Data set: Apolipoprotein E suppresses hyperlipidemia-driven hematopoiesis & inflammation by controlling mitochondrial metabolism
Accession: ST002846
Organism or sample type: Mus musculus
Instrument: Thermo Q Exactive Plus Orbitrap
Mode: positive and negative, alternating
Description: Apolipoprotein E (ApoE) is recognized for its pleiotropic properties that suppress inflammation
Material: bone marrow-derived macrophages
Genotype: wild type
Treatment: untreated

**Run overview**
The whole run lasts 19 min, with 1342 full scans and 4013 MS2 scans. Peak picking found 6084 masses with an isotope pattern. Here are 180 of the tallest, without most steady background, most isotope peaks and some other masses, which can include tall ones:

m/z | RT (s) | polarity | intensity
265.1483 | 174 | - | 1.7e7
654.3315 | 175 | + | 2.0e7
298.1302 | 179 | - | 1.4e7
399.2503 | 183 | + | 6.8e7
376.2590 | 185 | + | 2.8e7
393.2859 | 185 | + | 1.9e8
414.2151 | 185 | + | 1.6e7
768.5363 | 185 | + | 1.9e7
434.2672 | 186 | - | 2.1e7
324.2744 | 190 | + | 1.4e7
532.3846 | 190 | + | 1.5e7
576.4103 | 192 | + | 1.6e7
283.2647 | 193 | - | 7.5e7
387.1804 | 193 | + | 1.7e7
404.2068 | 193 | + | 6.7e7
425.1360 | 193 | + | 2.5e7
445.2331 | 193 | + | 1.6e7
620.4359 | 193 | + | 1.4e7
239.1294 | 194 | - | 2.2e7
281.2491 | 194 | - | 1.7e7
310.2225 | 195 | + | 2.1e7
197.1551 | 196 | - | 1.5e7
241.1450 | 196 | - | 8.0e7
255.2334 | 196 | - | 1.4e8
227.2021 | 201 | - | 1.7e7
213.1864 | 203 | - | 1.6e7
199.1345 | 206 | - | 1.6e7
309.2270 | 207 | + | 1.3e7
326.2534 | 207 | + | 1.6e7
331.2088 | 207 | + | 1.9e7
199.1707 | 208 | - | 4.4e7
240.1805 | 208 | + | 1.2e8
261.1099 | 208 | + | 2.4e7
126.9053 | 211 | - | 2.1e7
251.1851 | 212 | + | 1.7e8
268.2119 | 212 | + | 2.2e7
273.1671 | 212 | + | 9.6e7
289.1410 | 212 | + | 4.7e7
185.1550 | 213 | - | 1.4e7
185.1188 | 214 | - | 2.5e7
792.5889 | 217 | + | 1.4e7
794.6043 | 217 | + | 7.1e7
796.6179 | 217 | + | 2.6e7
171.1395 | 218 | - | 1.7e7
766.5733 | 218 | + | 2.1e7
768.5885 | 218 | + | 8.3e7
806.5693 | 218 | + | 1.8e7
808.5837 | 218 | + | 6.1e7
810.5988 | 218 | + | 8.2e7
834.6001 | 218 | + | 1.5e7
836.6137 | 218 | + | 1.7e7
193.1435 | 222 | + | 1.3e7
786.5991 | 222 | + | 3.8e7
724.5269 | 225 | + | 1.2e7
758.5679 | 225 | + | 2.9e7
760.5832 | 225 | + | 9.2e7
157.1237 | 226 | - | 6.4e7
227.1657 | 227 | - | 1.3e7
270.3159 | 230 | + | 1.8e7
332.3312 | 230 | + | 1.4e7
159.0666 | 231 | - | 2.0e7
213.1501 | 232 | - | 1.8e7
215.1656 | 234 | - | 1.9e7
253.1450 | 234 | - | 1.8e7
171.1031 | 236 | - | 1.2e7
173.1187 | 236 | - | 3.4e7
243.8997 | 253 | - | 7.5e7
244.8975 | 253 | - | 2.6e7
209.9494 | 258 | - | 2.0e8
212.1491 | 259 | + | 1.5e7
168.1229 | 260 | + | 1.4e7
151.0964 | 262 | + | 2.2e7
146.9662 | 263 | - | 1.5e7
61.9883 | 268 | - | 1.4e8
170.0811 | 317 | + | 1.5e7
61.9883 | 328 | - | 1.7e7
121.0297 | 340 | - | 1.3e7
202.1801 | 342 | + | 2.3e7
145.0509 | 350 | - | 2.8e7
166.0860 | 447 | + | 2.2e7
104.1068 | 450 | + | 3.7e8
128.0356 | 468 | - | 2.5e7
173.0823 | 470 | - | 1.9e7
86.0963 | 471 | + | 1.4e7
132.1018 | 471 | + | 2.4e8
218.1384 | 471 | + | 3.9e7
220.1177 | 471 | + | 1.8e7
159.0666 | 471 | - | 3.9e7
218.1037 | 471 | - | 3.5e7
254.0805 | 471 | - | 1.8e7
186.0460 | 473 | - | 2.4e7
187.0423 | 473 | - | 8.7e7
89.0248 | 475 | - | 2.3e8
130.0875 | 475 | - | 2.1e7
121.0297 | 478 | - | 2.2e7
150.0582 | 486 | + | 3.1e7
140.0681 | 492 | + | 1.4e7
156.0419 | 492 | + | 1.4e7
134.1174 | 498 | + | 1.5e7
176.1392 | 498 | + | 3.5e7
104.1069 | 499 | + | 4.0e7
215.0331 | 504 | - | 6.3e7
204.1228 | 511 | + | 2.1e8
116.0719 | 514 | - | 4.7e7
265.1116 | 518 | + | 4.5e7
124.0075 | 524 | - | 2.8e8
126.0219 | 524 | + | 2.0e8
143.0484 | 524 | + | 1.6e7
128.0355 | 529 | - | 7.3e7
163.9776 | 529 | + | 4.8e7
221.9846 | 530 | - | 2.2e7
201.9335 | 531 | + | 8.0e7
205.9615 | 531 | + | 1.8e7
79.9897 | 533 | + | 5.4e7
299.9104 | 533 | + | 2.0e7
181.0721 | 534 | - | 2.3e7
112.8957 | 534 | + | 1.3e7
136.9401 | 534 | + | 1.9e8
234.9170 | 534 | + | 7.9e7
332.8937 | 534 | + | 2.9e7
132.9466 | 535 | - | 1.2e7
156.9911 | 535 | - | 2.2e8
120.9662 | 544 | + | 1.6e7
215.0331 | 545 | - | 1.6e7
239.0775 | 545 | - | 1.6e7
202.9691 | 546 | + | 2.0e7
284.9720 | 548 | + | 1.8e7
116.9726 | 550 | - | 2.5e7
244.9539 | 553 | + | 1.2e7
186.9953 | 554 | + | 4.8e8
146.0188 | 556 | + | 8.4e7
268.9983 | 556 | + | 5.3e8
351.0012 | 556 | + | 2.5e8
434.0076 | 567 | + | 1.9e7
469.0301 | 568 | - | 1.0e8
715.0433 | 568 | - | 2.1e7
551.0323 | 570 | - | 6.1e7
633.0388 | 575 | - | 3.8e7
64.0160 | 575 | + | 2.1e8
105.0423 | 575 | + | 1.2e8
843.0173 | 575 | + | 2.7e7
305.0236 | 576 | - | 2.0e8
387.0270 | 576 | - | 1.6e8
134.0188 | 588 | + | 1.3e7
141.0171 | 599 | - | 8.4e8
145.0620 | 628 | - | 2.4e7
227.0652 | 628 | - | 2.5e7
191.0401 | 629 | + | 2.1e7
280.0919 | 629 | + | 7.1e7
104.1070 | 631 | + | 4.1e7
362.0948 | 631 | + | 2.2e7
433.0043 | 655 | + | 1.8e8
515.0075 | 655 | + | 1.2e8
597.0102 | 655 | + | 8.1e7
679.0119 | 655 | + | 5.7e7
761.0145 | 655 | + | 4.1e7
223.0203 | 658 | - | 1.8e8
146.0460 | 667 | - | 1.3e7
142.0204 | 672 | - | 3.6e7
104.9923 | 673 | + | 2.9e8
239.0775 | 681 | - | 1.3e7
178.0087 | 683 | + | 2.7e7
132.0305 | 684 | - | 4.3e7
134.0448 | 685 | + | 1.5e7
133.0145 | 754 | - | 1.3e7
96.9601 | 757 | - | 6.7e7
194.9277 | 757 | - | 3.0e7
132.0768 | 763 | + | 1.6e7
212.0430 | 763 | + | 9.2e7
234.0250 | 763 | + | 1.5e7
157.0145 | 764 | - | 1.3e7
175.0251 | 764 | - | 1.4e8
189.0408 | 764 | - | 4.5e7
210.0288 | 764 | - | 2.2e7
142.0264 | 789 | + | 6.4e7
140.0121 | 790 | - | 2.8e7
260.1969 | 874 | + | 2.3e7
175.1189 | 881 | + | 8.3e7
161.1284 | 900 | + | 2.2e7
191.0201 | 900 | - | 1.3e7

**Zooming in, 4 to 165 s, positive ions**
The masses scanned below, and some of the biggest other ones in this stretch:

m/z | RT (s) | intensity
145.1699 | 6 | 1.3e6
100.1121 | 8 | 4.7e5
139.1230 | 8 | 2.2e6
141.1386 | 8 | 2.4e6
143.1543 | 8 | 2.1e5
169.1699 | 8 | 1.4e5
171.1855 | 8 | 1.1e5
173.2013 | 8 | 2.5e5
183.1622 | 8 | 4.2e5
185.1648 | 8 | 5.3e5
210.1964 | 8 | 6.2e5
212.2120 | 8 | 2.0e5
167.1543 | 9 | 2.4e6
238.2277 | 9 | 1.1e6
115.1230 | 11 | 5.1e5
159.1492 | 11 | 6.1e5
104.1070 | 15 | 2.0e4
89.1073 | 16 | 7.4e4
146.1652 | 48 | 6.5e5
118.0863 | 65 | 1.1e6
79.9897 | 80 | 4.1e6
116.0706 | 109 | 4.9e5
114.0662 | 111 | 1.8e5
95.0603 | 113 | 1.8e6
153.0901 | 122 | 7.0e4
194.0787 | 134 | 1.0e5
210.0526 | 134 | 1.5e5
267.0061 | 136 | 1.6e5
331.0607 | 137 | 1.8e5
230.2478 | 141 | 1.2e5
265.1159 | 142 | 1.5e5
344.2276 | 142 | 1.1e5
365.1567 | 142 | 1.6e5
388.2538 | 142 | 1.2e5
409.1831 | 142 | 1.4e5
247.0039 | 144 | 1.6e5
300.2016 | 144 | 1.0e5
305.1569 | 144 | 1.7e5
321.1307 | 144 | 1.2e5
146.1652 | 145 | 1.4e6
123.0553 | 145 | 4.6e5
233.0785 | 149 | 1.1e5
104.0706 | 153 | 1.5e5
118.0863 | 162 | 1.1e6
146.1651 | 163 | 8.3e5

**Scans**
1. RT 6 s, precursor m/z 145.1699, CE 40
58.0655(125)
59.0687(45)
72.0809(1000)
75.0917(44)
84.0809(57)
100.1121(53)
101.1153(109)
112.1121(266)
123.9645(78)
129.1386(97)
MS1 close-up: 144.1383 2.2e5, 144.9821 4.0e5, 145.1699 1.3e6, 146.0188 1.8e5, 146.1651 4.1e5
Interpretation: Fragment formulas: 129.1386 C7H17N2+, 72.0809 C4H10N+, 58.0655 C3H8N+. Composition C8H21N2+; not identified further. Likely class: Organonitrogen compounds.

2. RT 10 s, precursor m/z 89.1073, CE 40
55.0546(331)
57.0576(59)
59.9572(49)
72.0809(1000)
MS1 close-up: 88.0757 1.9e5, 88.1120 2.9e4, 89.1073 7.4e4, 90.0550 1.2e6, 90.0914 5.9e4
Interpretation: Likely formula C4H12N2 ([M+H]+, ion C4H13N2+). Likely class: Organonitrogen compounds.

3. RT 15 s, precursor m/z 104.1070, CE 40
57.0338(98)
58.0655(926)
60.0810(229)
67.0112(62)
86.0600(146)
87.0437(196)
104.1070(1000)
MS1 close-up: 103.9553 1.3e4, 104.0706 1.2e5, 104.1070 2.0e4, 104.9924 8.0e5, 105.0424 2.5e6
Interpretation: Peaks explained: 60.0810 C3H10N+, 58.0655 C3H8N+, 57.0338 C3H5O+. Composition C5H14NO+; not identified further. Likely class: Organonitrogen compounds.

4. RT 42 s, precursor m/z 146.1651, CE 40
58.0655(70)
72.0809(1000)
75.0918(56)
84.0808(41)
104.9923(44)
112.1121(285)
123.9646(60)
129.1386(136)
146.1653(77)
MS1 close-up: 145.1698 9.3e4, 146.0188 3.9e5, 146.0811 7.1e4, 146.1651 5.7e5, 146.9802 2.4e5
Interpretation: Neutral losses: H3N (ammonia) to 129.1386. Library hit: spermidine; C7H19N3; [M+H]+; NCCCCNCCCN. Belongs to Organic nitrogen compounds > Organonitrogen compounds.

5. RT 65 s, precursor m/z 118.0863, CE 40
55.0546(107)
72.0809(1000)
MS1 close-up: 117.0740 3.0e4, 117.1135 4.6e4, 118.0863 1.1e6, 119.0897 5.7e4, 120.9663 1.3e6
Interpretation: Assigned product ions: 72.0809 C4H10N+, 55.0546 C4H7+. Composition C5H12NO2+; not identified further. Likely class: Carboxylic acids and derivatives.

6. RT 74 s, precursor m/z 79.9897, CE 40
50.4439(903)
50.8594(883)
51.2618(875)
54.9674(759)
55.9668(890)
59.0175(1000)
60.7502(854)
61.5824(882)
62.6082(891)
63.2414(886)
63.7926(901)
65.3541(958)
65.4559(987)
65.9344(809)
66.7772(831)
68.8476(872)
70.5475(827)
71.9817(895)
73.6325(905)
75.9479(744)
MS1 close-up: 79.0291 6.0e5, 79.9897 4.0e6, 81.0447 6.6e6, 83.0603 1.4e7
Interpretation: Reads as inorganic or metal-containing ion.

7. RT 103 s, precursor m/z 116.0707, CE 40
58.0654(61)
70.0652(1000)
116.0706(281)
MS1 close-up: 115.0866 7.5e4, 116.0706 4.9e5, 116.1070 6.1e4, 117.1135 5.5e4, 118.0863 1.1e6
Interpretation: Assigned ions: 70.0652 C4H8N+, 58.0654 C3H8N+. Composition C5H10NO2+; not identified further. Likely class: Carboxylic acids and derivatives.
Chance of each structure for C5H9NO2 [M+H]+: Proline, O=C(O)C1CCCN1: 0.36; not listed: 0.64

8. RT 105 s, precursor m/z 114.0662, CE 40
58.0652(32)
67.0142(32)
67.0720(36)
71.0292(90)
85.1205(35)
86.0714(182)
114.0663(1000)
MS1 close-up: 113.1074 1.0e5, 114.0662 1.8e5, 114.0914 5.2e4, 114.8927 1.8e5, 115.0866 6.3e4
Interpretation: Assigned product ions: 86.0714 C3H8N3+, 58.0652 C3H8N+. Likely formula C4H7N3O ([M+H]+, ion C4H8N3O+).
Chance of each structure: Creatinine, CN1CC(=O)NC1=N as [M+H]+: 0.35; 5,6-dihydro-2H-1,2,4-triazine-1-carbaldehyde, O=CN1CCN=CN1 as [M+H]+: 0.06; Creatine, CN(CC(=O)O)C(=N)N as [M+H-H2O]+: 0.06; not listed: 0.53

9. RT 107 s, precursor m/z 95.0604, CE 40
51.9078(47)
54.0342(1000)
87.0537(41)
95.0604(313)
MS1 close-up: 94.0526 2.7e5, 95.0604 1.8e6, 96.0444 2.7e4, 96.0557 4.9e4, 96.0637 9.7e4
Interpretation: Composition C5H7N2+; not identified further.

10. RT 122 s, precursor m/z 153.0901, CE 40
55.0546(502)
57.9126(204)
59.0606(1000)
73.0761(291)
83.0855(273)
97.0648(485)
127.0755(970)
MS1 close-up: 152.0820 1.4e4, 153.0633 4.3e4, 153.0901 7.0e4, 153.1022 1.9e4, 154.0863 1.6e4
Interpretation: Low-mass fragments fit 83.0855 C6H11+, 73.0761 C3H9N2+, 59.0606 C2H7N2+, 55.0546 C4H7+. The spectrum may be mixed.

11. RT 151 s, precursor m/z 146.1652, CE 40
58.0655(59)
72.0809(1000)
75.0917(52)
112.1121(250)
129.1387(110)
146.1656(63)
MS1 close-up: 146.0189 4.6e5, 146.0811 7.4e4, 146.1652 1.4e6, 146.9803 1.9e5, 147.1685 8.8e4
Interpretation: Fragments: 129.1387 C7H17N2+, 72.0809 C4H10N+, 58.0655 C3H8N+. Putatively spermidine (C7H19N3, [M+H]+): NCCCCNCCCN. Compound class: Organic nitrogen compounds / Organonitrogen compounds.

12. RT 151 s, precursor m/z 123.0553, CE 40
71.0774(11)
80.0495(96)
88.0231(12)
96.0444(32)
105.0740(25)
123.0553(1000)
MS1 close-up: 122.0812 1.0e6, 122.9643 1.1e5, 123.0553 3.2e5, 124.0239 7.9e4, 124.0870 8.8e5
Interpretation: Assigned ions: 96.0444 C5H6NO+, 80.0495 C5H6N+. Likely formula C6H6N2O ([M+H]+, ion C6H7N2O+).

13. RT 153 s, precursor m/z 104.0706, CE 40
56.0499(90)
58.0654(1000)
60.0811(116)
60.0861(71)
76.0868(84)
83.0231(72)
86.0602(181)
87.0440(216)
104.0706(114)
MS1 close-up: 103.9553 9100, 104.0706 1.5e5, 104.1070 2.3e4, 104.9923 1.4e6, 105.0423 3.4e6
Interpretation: Assigned ions: 87.0440 C4H7O2+, 86.0602 C4H8NO+, 60.0811 C3H10N+, 58.0654 C3H8N+. Likely formula C4H9NO2 ([M+H]+, ion C4H10NO2+).

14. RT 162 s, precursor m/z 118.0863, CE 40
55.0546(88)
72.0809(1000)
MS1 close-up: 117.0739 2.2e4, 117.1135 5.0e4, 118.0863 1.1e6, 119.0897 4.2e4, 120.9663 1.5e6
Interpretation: Composition C5H12NO2+; not identified further. Likely class: Carboxylic acids and derivatives.

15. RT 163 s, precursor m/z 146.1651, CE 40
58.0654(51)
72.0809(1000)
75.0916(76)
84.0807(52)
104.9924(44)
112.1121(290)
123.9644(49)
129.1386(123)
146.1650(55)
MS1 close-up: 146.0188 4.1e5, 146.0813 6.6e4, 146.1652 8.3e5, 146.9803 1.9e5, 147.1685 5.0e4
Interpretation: Losses: H3N (ammonia) to 129.1386. [M+H]+, C7H19N3, C(CCN)NCCCCN, spermidine [level 2]. Belongs to Organic nitrogen compounds > Organonitrogen compounds.

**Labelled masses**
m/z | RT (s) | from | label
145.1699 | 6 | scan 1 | C8H21N2+
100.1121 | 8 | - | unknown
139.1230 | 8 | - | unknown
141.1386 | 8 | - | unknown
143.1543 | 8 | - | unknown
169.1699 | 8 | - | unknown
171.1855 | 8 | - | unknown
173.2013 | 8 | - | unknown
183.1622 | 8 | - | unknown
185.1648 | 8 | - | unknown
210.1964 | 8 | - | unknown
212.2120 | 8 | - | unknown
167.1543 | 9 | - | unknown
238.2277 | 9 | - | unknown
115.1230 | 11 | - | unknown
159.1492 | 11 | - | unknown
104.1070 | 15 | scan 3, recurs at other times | C5H14NO+ (perhaps background, or a peak's tail)
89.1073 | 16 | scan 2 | probably C4H12N2 [M+H]+
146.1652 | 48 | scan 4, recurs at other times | putatively spermidine, C7H19N3 [M+H]+ (perhaps background, or a peak's tail)
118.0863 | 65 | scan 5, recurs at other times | C5H12NO2+ (perhaps background, or a peak's tail)
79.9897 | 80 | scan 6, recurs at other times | probably an inorganic or metal-containing ion (perhaps background, or a peak's tail)
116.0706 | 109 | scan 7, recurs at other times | C5H10NO2+ (perhaps background, or a peak's tail)
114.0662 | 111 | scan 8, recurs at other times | probably C4H7N3O [M+H]+ (perhaps background, or a peak's tail)
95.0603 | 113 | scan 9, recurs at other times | C5H7N2+ (perhaps background, or a peak's tail)
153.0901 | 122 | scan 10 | unknown
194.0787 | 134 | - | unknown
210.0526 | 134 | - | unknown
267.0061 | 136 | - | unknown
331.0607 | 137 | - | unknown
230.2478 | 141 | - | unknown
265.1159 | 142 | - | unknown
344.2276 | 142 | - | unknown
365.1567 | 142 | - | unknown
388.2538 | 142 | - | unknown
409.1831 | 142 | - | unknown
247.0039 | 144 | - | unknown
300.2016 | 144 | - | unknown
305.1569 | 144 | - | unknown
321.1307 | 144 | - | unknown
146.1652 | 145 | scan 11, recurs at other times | putatively spermidine, C7H19N3 [M+H]+ (perhaps background, or a peak's tail)
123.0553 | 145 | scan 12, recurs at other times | probably C6H6N2O [M+H]+ (perhaps background, or a peak's tail)
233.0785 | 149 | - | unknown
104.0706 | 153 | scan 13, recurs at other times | probably C4H9NO2 [M+H]+ (perhaps background, or a peak's tail)
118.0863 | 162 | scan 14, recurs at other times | C5H12NO2+ (perhaps background, or a peak's tail)
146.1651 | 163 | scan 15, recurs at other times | putatively spermidine, C7H19N3 [M+H]+ (perhaps background, or a peak's tail)